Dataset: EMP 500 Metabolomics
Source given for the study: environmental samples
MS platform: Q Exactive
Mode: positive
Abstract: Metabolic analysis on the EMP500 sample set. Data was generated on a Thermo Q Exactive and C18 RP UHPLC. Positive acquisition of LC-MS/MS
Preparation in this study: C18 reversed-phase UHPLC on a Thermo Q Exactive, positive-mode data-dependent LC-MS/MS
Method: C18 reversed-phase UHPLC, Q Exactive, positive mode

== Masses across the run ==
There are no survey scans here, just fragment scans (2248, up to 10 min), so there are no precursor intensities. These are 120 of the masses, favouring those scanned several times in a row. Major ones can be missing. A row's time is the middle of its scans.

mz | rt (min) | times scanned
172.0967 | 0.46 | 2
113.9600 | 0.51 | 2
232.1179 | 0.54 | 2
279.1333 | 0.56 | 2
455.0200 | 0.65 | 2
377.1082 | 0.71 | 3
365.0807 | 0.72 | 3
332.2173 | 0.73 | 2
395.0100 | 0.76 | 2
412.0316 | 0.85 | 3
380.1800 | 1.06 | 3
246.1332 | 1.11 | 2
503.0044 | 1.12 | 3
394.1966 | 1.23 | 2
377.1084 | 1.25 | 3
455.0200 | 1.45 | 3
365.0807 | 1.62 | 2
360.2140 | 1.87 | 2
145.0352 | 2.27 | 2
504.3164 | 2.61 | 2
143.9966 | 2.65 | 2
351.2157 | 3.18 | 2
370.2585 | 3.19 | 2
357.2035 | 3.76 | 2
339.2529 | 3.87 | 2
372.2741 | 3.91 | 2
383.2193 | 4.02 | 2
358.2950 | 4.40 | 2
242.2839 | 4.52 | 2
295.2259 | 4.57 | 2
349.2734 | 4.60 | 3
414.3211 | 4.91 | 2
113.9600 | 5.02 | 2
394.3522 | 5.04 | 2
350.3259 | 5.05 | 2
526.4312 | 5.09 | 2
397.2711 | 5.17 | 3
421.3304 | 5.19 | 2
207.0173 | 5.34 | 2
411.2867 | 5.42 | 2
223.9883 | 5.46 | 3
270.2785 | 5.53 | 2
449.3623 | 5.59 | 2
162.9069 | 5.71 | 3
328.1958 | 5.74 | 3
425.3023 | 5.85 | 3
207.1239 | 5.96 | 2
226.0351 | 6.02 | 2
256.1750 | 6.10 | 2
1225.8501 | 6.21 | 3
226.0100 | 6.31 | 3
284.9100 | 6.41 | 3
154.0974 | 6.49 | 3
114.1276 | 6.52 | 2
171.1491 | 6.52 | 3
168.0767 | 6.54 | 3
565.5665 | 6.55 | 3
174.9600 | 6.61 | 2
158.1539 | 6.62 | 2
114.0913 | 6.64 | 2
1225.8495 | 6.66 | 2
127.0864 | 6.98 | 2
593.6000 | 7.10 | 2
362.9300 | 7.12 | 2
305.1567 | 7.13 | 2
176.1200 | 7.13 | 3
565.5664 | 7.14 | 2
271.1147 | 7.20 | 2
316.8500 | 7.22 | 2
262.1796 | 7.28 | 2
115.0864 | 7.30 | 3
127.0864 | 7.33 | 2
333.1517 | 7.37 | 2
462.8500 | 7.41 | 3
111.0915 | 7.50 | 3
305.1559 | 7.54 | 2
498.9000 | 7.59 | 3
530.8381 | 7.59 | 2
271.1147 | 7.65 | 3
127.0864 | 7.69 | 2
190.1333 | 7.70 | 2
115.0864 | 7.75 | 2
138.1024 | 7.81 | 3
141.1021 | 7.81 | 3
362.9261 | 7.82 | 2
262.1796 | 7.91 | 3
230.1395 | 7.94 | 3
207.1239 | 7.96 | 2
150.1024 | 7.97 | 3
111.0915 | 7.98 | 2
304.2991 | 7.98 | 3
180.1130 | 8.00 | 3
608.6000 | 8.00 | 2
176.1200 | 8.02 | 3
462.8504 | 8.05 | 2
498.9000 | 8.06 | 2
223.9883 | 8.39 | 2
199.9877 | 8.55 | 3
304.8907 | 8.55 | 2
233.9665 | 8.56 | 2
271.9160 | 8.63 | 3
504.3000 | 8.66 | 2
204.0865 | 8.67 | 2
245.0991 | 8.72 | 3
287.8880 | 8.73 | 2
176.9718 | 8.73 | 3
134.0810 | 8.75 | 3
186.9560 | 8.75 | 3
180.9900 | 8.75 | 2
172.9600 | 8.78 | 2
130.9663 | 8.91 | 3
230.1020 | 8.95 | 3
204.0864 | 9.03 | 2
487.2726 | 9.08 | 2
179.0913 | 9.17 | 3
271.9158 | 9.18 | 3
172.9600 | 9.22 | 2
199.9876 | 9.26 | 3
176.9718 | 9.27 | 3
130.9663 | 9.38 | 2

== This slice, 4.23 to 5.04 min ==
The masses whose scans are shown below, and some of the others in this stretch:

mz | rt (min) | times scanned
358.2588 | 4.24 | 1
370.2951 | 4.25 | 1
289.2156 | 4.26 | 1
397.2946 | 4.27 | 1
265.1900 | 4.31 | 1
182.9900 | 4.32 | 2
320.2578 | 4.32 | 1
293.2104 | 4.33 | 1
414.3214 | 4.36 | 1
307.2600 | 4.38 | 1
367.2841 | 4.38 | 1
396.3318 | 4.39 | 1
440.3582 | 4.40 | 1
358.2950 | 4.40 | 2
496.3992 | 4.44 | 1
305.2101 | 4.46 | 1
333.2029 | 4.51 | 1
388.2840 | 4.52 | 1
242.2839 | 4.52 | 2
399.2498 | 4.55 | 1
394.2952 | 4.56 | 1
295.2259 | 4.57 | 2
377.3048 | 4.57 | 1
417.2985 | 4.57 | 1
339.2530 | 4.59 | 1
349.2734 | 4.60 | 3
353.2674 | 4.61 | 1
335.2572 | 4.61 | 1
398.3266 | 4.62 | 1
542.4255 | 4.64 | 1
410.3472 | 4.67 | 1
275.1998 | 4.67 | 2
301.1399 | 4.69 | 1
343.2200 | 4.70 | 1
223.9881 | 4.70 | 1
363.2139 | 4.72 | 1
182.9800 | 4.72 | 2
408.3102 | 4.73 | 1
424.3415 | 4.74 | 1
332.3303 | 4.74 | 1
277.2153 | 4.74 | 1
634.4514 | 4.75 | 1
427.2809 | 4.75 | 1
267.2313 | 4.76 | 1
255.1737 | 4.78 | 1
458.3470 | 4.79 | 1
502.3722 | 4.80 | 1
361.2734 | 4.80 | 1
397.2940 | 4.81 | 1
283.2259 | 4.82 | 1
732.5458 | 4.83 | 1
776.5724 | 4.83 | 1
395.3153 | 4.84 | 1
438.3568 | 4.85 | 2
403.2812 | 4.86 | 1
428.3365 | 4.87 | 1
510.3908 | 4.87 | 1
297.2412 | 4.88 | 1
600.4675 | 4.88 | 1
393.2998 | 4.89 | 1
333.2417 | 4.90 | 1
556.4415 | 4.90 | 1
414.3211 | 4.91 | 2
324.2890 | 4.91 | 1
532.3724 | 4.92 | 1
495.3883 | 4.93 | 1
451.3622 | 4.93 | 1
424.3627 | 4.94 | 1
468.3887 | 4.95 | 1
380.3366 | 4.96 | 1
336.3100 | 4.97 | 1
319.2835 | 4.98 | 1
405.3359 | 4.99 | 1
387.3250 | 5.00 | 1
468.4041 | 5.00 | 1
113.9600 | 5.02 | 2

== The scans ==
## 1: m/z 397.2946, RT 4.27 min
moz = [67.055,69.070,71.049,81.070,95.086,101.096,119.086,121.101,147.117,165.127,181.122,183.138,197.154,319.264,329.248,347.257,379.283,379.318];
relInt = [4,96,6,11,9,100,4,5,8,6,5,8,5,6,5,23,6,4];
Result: Likely formula C23H40O5 ([M+H]+, ion C23H41O5+). Estimated probability 0.80.
Fragment ions:
67.055: C5H7+
69.070: C5H9+
71.049: C4H7O+
81.070: C6H9+
95.086: C7H11+
101.096: C6H13O+
119.086: C9H11+
121.101: C9H13+
147.117: C11H15+
165.127: C11H17O+
181.122: C11H17O2+
183.138: C11H19O2+
197.154: C12H21O2+
319.264: C21H35O2+ (C2H6O3 lost)
329.248: C22H33O2+
347.257: C22H35O3+
379.283: C23H39O4+ (H2O lost)

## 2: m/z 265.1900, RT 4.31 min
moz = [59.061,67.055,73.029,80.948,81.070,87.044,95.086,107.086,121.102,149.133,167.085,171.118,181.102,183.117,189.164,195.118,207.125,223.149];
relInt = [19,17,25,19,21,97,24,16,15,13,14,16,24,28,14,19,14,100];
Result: Low-mass fragments fit 121.102 C9H13+, 107.086 C8H11+, 95.086 C7H11+, 87.044 C4H7O2+, 81.070 C6H9+, 73.029 C3H5O2+, 67.055 C5H7+, 59.061 C2H7N2+.

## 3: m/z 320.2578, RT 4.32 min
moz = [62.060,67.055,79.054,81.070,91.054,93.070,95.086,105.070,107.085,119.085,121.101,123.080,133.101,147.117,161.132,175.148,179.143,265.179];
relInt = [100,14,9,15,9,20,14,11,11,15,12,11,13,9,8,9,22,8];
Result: Level 3: NAE 18:4 | C20H33NO2 | [M+H]+.
Fragment ions:
62.060: C2H8NO+
67.055: C5H7+
79.054: C6H7+
81.070: C6H9+
91.054: C7H7+
93.070: C7H9+
95.086: C7H11+
105.070: C8H9+
107.085: C8H11+
119.085: C9H11+
121.101: C9H13+
123.080: C8H11O+
133.101: C10H13+
147.117: C11H15+
161.132: C12H17+
175.148: C13H19+
179.143: C12H19O+

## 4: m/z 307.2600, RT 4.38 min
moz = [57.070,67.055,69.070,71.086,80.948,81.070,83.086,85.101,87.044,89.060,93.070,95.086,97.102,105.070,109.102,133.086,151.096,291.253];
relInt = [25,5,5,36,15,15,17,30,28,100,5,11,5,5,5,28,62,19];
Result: Tentative composition C18H36NaO2+. This ion alone may not settle the call. Estimated probability 0.59.
Fragment ions:
57.070: C4H9+
67.055: C5H7+
69.070: C5H9+
71.086: C5H11+
81.070: C6H9+
83.086: C6H11+
85.101: C6H13+
87.044: C4H7O2+
93.070: C7H9+
95.086: C7H11+
97.102: C7H13+
109.102: C8H13+

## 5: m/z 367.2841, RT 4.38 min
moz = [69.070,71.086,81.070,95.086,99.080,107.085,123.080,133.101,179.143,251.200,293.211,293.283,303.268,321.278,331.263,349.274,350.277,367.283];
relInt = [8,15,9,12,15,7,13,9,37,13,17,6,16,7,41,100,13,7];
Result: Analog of FA 18:2;O; mass difference +70.0419, +C4H6O. 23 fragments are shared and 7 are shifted. Formula C22H38O4, [M+H]+. The link is tentative.
Fragment ions:
81.070: C6H9+
95.086: C7H11+
99.080: C6H11O+
107.085: C8H11+
133.101: C10H13+
179.143: C12H19O+
251.200: C16H27O2+
293.211: C18H29O3+ (C4H10O lost)
303.268: C21H35O+ (CH2O2 + H2O lost)
321.278: C21H37O2+ (CH2O2 lost)
331.263: C22H35O2+ (2 H2O lost)
349.274: C22H37O3+ (H2O lost)
367.283: C22H39O4+ (precursor)

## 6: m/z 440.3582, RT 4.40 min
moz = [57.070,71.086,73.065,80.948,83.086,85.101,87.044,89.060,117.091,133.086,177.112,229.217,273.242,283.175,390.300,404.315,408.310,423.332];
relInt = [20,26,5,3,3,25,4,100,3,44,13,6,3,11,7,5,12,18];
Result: [M+NH4]+ of C22H46O7; a weak lead is CCCCCCCCCCOCCOCCOCCOCCOCCOCCO or something close to it. Estimated probability 0.64. Class: Organooxygen compounds.
Fragment ions:
57.070: C4H9+
71.086: C5H11+
73.065: C4H9O+
85.101: C6H13+
89.060: C4H9O2+
133.086: C6H13O3+
177.112: C8H17O4+
229.217: C14H29O2+
283.175: C12H27O7+
423.332: C22H47O7+ (NH3 lost)

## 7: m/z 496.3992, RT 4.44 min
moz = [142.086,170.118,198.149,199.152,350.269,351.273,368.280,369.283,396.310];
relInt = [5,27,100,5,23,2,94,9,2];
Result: Ion formula C29H54NO5+; adduct and structure open. Estimated probability 0.98.
Fragment ions:
142.086: C7H12NO2+
170.118: C9H16NO2+
198.149: C11H20NO2+
350.269: C21H36NO3+
368.280: C21H38NO4+

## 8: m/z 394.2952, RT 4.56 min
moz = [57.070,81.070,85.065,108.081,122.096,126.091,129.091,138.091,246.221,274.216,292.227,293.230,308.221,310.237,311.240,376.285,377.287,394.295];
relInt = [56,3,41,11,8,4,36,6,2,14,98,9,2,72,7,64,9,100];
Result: Ion formula C23H40NO4+; adduct and structure open. Estimated probability 0.98.
Fragment ions:
57.070: C4H9+
85.065: C5H9O+
108.081: C7H10N+
122.096: C8H12N+
126.091: C7H12NO+
129.091: C7H13O2+
138.091: C8H12NO+
274.216: C18H28NO+
292.227: C18H30NO2+
310.237: C18H32NO3+ (C5H8O lost)
376.285: C23H38NO3+ (H2O lost)
394.295: C23H40NO4+ (precursor)

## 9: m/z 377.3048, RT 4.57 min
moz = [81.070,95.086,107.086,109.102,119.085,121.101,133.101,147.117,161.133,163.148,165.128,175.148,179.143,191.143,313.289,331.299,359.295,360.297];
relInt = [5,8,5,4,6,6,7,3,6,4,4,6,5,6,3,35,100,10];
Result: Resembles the [M+H]+ spectrum of 5-[(8aS)-2,5,5,8a-tetramethyl-3-oxo-4a,6,7,8-tetrahydro-4H-naphthalen-1-yl]-3-methylpentanoic acid (CC(CC=C1C(C)C(=O)CC2C(C)(C)CCCC12C)CC(=O)O, m/z 321.2424); the precursor differs by +C4H8. (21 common, 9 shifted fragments) So [M+H]+ of C24H40O3. Treat the relationship as a lead only.
Fragment ions:
81.070: C6H9+
95.086: C7H11+
107.086: C8H11+
109.102: C8H13+
119.085: C9H11+
121.101: C9H13+
133.101: C10H13+
147.117: C11H15+
161.133: C12H17+
163.148: C12H19+
165.128: C11H17O+
175.148: C13H19+
179.143: C12H19O+
191.143: C13H19O+
313.289: C23H37+ (CH2O2 + H2O lost)
331.299: C23H39O+ (CH2O2 lost)
359.295: C24H39O2+ (H2O lost)

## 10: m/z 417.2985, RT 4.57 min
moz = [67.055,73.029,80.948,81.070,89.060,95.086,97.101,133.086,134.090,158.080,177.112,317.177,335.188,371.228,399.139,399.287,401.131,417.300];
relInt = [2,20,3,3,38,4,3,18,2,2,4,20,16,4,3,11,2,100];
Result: Likely formula C24H42O4 ([M+Na]+, ion C24H42NaO4+). This scan alone may not settle the call. Estimated probability 0.84.
Fragment ions:
67.055: C5H7+
73.029: C3H5O2+
81.070: C6H9+
95.086: C7H11+
97.101: C7H13+
399.287: C24H40NaO3+ (H2O lost)
417.300: C24H42NaO4+ (precursor)

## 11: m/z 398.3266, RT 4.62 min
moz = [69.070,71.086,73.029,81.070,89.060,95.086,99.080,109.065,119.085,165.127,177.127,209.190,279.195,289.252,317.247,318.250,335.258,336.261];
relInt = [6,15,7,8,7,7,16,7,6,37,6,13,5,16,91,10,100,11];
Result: Likely formula C23H40O4 ([M+NH4]+, ion C23H44NO4+). Estimated probability 0.97.
Fragment ions:
69.070: C5H9+
71.086: C5H11+
73.029: C3H5O2+
81.070: C6H9+
95.086: C7H11+
99.080: C6H11O+
109.065: C7H9O+
119.085: C9H11+
165.127: C11H17O+
177.127: C12H17O+
209.190: C14H25O+
289.252: C20H33O+
317.247: C21H33O2+
335.258: C21H35O3+

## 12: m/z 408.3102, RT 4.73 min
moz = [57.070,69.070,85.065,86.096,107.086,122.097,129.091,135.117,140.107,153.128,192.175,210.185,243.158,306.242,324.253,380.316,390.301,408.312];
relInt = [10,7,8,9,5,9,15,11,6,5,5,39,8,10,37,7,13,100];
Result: Ion formula C24H42NO4+; adduct and structure open. Estimated probability 0.92.
Fragment ions:
57.070: C4H9+
69.070: C5H9+
85.065: C5H9O+
86.096: C5H12N+
107.086: C8H11+
122.097: C8H12N+
129.091: C7H13O2+
135.117: C10H15+
140.107: C8H14NO+
153.128: C10H17O+
192.175: C13H22N+
210.185: C13H24NO+
306.242: C19H32NO2+
324.253: C19H34NO3+ (C5H8O lost)
380.316: C23H42NO3+ (CO lost)
390.301: C24H40NO3+ (H2O lost)
408.312: C24H42NO4+ (precursor)

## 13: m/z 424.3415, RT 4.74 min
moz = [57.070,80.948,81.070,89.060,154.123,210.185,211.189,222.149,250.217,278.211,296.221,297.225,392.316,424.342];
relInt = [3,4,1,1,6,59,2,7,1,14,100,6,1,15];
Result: Tentative composition C25H46NO4+. Estimated probability 0.86.
Fragment ions:
154.123: C9H16NO+
210.185: C13H24NO+
222.149: C13H20NO2+
278.211: C17H28NO2+
296.221: C17H30NO3+
424.342: C25H46NO4+ (precursor)

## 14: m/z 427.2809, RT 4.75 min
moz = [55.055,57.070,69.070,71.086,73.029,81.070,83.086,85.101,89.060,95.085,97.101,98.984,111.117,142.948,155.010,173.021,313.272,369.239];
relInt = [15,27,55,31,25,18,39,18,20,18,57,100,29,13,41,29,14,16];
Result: Tentative composition C25H40NaO4+. This ion alone may not settle the call. Estimated probability 0.89.
Fragment ions:
55.055: C4H7+
57.070: C4H9+
69.070: C5H9+
71.086: C5H11+
73.029: C3H5O2+
81.070: C6H9+
83.086: C6H11+
85.101: C6H13+
95.085: C7H11+
97.101: C7H13+
111.117: C8H15+
173.021: C8H6NaO3+
313.272: C19H37O3+
369.239: C22H34NaO3+ (C3H6O lost)

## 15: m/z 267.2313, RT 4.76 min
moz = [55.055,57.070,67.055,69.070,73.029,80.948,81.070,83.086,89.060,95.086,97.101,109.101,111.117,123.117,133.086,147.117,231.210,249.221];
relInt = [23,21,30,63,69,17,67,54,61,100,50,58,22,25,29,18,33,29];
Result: Ion formula C17H31O2+; adduct and structure open. Estimated probability 1.00.
Fragment ions:
55.055: C4H7+
57.070: C4H9+
67.055: C5H7+
69.070: C5H9+
73.029: C3H5O2+
81.070: C6H9+
83.086: C6H11+
95.086: C7H11+
97.101: C7H13+
109.101: C8H13+
111.117: C8H15+
123.117: C9H15+
231.210: C17H27+ (2 H2O lost)
249.221: C17H29O+ (H2O lost)

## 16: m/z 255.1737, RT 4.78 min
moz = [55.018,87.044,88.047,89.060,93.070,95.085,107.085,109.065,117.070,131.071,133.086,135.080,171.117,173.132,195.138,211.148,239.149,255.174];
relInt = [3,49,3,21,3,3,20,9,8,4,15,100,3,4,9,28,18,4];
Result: Tentative composition C18H23O+. Estimated probability 0.78.
Fragment ions:
107.085: C8H11+
109.065: C7H9O+
117.070: C9H9+
135.080: C9H11O+
173.132: C13H17+ (C5H6O lost)
211.148: C16H19+ (C2H4O lost)
255.174: C18H23O+ (precursor)

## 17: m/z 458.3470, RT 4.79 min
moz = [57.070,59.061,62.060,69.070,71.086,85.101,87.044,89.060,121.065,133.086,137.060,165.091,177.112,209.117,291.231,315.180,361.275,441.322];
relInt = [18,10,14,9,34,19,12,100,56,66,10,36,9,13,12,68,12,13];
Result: Ion formula C25H48NO6+; adduct and structure open. Estimated probability 1.00. Class: Benzene and substituted derivatives.
Fragment ions:
57.070: C4H9+
69.070: C5H9+
71.086: C5H11+
85.101: C6H13+
87.044: C4H7O2+
121.065: C8H9O+
137.060: C8H9O2+
165.091: C10H13O2+
209.117: C12H17O3+
315.180: C16H27O6+
361.275: C23H37O3+
441.322: C25H45O6+ (NH3 lost)

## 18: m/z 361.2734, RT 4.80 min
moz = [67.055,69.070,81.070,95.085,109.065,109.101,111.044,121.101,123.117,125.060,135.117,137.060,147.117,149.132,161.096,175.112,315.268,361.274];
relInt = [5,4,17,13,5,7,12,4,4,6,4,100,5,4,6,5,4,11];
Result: Ion formula C23H37O3+; adduct and structure open. Estimated probability 0.99.
Fragment ions:
67.055: C5H7+
69.070: C5H9+
81.070: C6H9+
95.085: C7H11+
109.065: C7H9O+
109.101: C8H13+
111.044: C6H7O2+
121.101: C9H13+
125.060: C7H9O2+
137.060: C8H9O2+
147.117: C11H15+
149.132: C11H17+
161.096: C11H13O+
175.112: C12H15O+
315.268: C22H35O+ (CH2O2 lost)
361.274: C23H37O3+ (precursor)

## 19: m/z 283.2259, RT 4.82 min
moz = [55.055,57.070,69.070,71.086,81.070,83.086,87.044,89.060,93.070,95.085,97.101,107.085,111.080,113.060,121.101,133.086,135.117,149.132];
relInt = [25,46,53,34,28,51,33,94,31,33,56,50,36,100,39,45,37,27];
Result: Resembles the [M+H-H2O]+ spectrum of 16-hydroxypalmitic acid (O=C(O)CCCCCCCCCCCCCCCO, m/z 255.2319); the precursor differs by +CO. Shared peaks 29, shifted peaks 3. That gives C17H31O3+. The formula is firmer than the structure.
Fragment ions:
55.055: C4H7+
57.070: C4H9+
69.070: C5H9+
71.086: C5H11+
81.070: C6H9+
83.086: C6H11+
93.070: C7H9+
95.085: C7H11+
97.101: C7H13+
107.085: C8H11+
111.080: C7H11O+
113.060: C6H9O2+
121.101: C9H13+
135.117: C10H15+
149.132: C11H17+

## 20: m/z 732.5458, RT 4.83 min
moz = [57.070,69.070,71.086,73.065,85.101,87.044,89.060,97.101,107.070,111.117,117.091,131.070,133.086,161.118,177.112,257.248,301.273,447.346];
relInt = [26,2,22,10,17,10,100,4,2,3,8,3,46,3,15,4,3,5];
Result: Likely formula C36H74O13 ([M+NH4]+, ion C36H78NO13+). Estimated probability 0.91. Class: Organooxygen compounds.
Fragment ions:
57.070: C4H9+
71.086: C5H11+
73.065: C4H9O+
85.101: C6H13+
87.044: C4H7O2+
89.060: C4H9O2+
97.101: C7H13+
117.091: C6H13O2+
133.086: C6H13O3+
177.112: C8H17O4+
Candidates for C36H74O13 [M+NH4]+, with the chance of each:
CCCCCCCCCCCCOCCOCCOCCOCCOCCOCCOCCOCCOCCOCCOCCOCCO, p=0.46
none of these, p=0.54

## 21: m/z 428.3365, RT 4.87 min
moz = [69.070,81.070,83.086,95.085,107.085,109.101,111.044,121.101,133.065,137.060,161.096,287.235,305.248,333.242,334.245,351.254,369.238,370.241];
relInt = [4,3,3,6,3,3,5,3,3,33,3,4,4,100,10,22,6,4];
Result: Likely formula C24H42O5 ([M+NH4]+, ion C24H46NO5+). Estimated probability 0.96.
Fragment ions:
95.085: C7H11+
111.044: C6H7O2+
137.060: C8H9O2+
333.242: C21H33O3+
351.254: C21H35O4+

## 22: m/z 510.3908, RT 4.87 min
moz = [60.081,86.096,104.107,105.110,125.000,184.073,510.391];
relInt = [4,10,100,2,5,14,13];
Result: Lipid LPC O-18:0 (C26H56NO6P, [M+H]+), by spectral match. Class: ether lysophosphatidylcholine.
Fragment ions:
60.081: C3H10N+
86.096: C5H12N+
104.107: C5H14NO+
125.000: C2H6O4P+
184.073: C5H15NO4P+
510.391: C26H57NO6P+ (precursor)

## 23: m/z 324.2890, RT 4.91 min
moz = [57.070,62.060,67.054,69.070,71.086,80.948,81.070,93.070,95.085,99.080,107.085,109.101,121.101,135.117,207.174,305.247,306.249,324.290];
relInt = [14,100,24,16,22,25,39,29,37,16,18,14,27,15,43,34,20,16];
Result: Fragments are those of a N-acylethanolamine. Mass fits NAE 18:2, C20H37NO2, as [M+H]+.
Fragment ions:
57.070: C4H9+
62.060: C2H8NO+
67.054: C5H7+
69.070: C5H9+
71.086: C5H11+
81.070: C6H9+
93.070: C7H9+
95.085: C7H11+
99.080: C6H11O+
107.085: C8H11+
109.101: C8H13+
121.101: C9H13+
135.117: C10H15+
207.174: C14H23O+
324.290: C20H38NO2+ (precursor)

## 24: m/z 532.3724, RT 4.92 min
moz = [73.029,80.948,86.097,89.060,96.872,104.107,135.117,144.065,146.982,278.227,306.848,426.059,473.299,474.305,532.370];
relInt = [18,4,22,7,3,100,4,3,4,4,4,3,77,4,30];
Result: Comes out with scan 22, and together they fit one molecule, C26H56NO6P, as [M+H]+ there and [M+Na]+ here. [M+Na]+ of LPC O-18:0, C26H56NO6P; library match, given at the level the spectrum supports. Belongs to ether lysophosphatidylcholine.
Fragment ions:
86.097: C5H12N+
104.107: C5H14NO+
146.982: C2H5NaO4P+
473.299: C23H47NaO6P+ (C3H9N lost)
532.370: C26H56NNaO6P+ (precursor)

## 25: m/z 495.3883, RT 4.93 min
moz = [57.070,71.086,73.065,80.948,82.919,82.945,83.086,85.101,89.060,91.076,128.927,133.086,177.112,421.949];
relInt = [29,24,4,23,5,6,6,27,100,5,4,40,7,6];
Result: Likely formula C26H54O8 ([M+H]+, ion C26H55O8+). Estimated probability 0.97. Class: Organooxygen compounds.
Fragment ions:
57.070: C4H9+
71.086: C5H11+
73.065: C4H9O+
83.086: C6H11+
85.101: C6H13+
89.060: C4H9O2+
91.076: C4H11O2+
133.086: C6H13O3+
177.112: C8H17O4+
Candidates for C26H54O8 [M+H]+, with the chance of each:
Dodecylheptaglycol, CCCCCCCCCCCCOCCOCCOCCOCCOCCOCCOCCO, p=0.50
none of these, p=0.50

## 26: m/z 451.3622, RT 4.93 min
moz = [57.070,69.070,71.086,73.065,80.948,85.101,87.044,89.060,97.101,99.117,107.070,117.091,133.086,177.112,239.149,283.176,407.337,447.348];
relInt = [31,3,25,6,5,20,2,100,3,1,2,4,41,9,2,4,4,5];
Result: Ion formula C24H51O7+; adduct and structure open. Estimated probability 1.00. Class: Organooxygen compounds.
Fragment ions:
57.070: C4H9+
71.086: C5H11+
73.065: C4H9O+
85.101: C6H13+
407.337: C22H47O6+ (C2H4O lost)

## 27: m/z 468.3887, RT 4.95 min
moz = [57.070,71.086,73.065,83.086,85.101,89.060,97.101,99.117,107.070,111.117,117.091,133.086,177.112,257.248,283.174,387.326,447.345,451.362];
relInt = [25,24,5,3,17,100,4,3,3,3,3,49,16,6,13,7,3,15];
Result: [M+NH4]+ of C24H50O7; a weak lead is Hexaethylene glycol monododecyl ether, CCCCCCCCCCCCOCCOCCOCCOCCOCCOCCO or something close to it. Estimated probability 0.57. Class: Organooxygen compounds.
Fragment ions:
57.070: C4H9+
71.086: C5H11+
73.065: C4H9O+
85.101: C6H13+
257.248: C16H33O2+
283.174: C12H27O7+
451.362: C24H51O7+ (NH3 lost)

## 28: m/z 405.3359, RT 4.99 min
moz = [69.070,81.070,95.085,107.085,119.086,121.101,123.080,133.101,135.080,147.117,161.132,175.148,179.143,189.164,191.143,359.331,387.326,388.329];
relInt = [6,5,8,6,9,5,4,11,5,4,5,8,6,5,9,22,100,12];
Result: Ion formula C26H45O3+; adduct and structure open. Estimated probability 0.99.
Fragment ions:
69.070: C5H9+
81.070: C6H9+
95.085: C7H11+
107.085: C8H11+
119.086: C9H11+
121.101: C9H13+
133.101: C10H13+
135.080: C9H11O+
147.117: C11H15+
161.132: C12H17+
175.148: C13H19+
179.143: C12H19O+
189.164: C14H21+
191.143: C13H19O+
359.331: C25H43O+ (CH2O2 lost)
387.326: C26H43O2+ (H2O lost)

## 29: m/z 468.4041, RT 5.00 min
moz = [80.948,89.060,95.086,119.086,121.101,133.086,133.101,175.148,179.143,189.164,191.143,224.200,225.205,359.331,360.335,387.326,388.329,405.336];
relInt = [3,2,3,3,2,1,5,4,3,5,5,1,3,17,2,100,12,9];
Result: Likely formula C28H50O4 ([M+NH4]+, ion C28H54NO4+). Estimated probability 0.94.
Fragment ions:
133.101: C10H13+
189.164: C14H21+
191.143: C13H19O+
359.331: C25H43O+
387.326: C26H43O2+
405.336: C26H45O3+

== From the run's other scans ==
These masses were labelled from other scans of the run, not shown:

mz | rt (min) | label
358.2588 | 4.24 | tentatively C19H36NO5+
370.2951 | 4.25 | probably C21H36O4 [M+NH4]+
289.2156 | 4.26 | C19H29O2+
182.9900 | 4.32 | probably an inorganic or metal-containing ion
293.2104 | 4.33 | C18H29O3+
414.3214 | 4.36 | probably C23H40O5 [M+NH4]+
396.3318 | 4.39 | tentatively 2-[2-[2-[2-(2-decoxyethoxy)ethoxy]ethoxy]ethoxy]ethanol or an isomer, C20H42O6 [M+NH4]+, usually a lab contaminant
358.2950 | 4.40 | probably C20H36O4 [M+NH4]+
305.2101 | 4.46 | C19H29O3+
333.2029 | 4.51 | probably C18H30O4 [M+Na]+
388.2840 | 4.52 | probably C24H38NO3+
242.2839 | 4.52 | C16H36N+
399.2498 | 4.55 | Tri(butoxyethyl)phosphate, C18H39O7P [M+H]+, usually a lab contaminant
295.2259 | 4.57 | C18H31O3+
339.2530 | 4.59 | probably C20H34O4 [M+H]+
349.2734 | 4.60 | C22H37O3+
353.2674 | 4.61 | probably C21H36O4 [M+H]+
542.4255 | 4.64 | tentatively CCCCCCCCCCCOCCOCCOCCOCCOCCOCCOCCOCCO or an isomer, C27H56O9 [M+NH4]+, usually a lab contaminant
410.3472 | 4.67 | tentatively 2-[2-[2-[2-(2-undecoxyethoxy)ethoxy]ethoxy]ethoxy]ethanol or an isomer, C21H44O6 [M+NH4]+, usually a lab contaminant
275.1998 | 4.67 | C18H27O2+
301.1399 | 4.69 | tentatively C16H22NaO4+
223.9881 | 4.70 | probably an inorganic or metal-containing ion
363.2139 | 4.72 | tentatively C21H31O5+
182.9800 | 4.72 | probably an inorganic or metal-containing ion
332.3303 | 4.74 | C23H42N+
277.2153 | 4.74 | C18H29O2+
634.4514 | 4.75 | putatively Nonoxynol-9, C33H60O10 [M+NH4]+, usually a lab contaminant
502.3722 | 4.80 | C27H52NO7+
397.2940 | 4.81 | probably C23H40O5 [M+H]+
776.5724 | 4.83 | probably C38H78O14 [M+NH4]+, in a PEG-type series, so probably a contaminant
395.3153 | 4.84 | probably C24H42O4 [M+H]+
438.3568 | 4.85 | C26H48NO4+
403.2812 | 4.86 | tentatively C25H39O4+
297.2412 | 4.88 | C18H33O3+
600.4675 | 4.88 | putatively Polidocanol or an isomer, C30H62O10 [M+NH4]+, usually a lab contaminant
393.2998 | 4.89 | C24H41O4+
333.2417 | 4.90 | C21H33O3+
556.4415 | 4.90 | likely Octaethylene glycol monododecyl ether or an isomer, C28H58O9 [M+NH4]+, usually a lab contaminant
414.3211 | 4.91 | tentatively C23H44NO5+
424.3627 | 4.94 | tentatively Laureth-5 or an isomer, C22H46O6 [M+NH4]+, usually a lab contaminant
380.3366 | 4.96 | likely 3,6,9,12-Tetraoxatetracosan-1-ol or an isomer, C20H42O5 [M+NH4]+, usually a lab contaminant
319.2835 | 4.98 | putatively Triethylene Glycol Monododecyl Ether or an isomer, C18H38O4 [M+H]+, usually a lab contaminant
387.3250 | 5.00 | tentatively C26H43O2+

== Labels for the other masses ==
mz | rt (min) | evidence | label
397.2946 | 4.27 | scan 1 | probably C23H40O5 [M+H]+
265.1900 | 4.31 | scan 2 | unlabelled
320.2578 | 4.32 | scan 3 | NAE 18:4, C20H33NO2 [M+H]+
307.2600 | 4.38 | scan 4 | tentatively C18H36NaO2+
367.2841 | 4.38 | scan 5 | probably C22H38O4 [M+H]+
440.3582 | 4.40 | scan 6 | tentatively CCCCCCCCCCOCCOCCOCCOCCOCCOCCO or an isomer, C22H46O7 [M+NH4]+, usually a lab contaminant
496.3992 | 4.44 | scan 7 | C29H54NO5+
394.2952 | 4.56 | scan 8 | C23H40NO4+
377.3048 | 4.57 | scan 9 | probably C24H40O3 [M+H]+
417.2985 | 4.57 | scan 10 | probably C24H42O4 [M+Na]+
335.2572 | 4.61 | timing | probably [M+H-H2O]+ of the molecule that gives 353.2674 (C21H36O4)
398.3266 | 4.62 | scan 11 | probably C23H40O4 [M+NH4]+
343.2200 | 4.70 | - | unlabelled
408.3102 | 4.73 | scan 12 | C24H42NO4+
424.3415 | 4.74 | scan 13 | tentatively C25H46NO4+
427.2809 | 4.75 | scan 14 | tentatively C25H40NaO4+
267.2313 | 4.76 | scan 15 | C17H31O2+
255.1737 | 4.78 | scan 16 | tentatively C18H23O+
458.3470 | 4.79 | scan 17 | C25H48NO6+
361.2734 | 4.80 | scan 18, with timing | probably [M+H-2H2O]+ of the molecule that gives 397.2940 (C23H40O5)
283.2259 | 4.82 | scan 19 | C17H31O3+
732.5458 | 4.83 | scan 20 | probably C36H74O13 [M+NH4]+, in a PEG-type series, so probably a contaminant
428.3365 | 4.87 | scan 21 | probably C24H42O5 [M+NH4]+
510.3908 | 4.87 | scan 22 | putatively LPC O-18:0, C26H56NO6P [M+H]+
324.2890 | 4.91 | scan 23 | NAE 18:2, C20H37NO2 [M+H]+
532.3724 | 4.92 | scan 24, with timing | probably [M+Na]+ of the molecule that gives 510.3908 (putatively LPC O-18:0)
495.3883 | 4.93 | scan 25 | probably C26H54O8 [M+H]+
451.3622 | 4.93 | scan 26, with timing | probably [M+H]+ of the molecule that gives 468.3887 (tentatively Hexaethylene glycol monododecyl ether or an isomer), usually a lab contaminant
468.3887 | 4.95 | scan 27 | tentatively Hexaethylene glycol monododecyl ether or an isomer, C24H50O7 [M+NH4]+, usually a lab contaminant
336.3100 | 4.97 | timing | probably [M+NH4]+ of the molecule that gives 319.2835 (putatively Triethylene Glycol Monododecyl Ether or an isomer), usually a lab contaminant
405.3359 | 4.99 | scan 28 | C26H45O3+
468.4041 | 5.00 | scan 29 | probably C28H50O4 [M+NH4]+
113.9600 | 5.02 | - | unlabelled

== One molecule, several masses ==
- At 4.61 min, 2 masses probably come from one molecule, C21H36O4: 353.2674 [M+H]+ and 335.2572 [M+H-H2O]+.
- At 4.81 min, 2 masses probably come from one molecule, C23H40O5: 397.2940 [M+H]+ and 361.2734 [M+H-2H2O]+.
- At 4.87 min, 2 masses probably come from one molecule, putatively LPC O-18:0 (C26H56NO6P): 510.3908 [M+H]+ and 532.3724 [M+Na]+.
- At 4.95 min, 2 masses probably come from one molecule, tentatively Hexaethylene glycol monododecyl ether or an isomer (C24H50O7), usually a lab contaminant: 468.3887 [M+NH4]+ and 451.3622 [M+H]+.
- At 4.98 min, 2 masses probably come from one molecule, putatively Triethylene Glycol Monododecyl Ether or an isomer (C18H38O4), usually a lab contaminant: 319.2835 [M+H]+ and 336.3100 [M+NH4]+.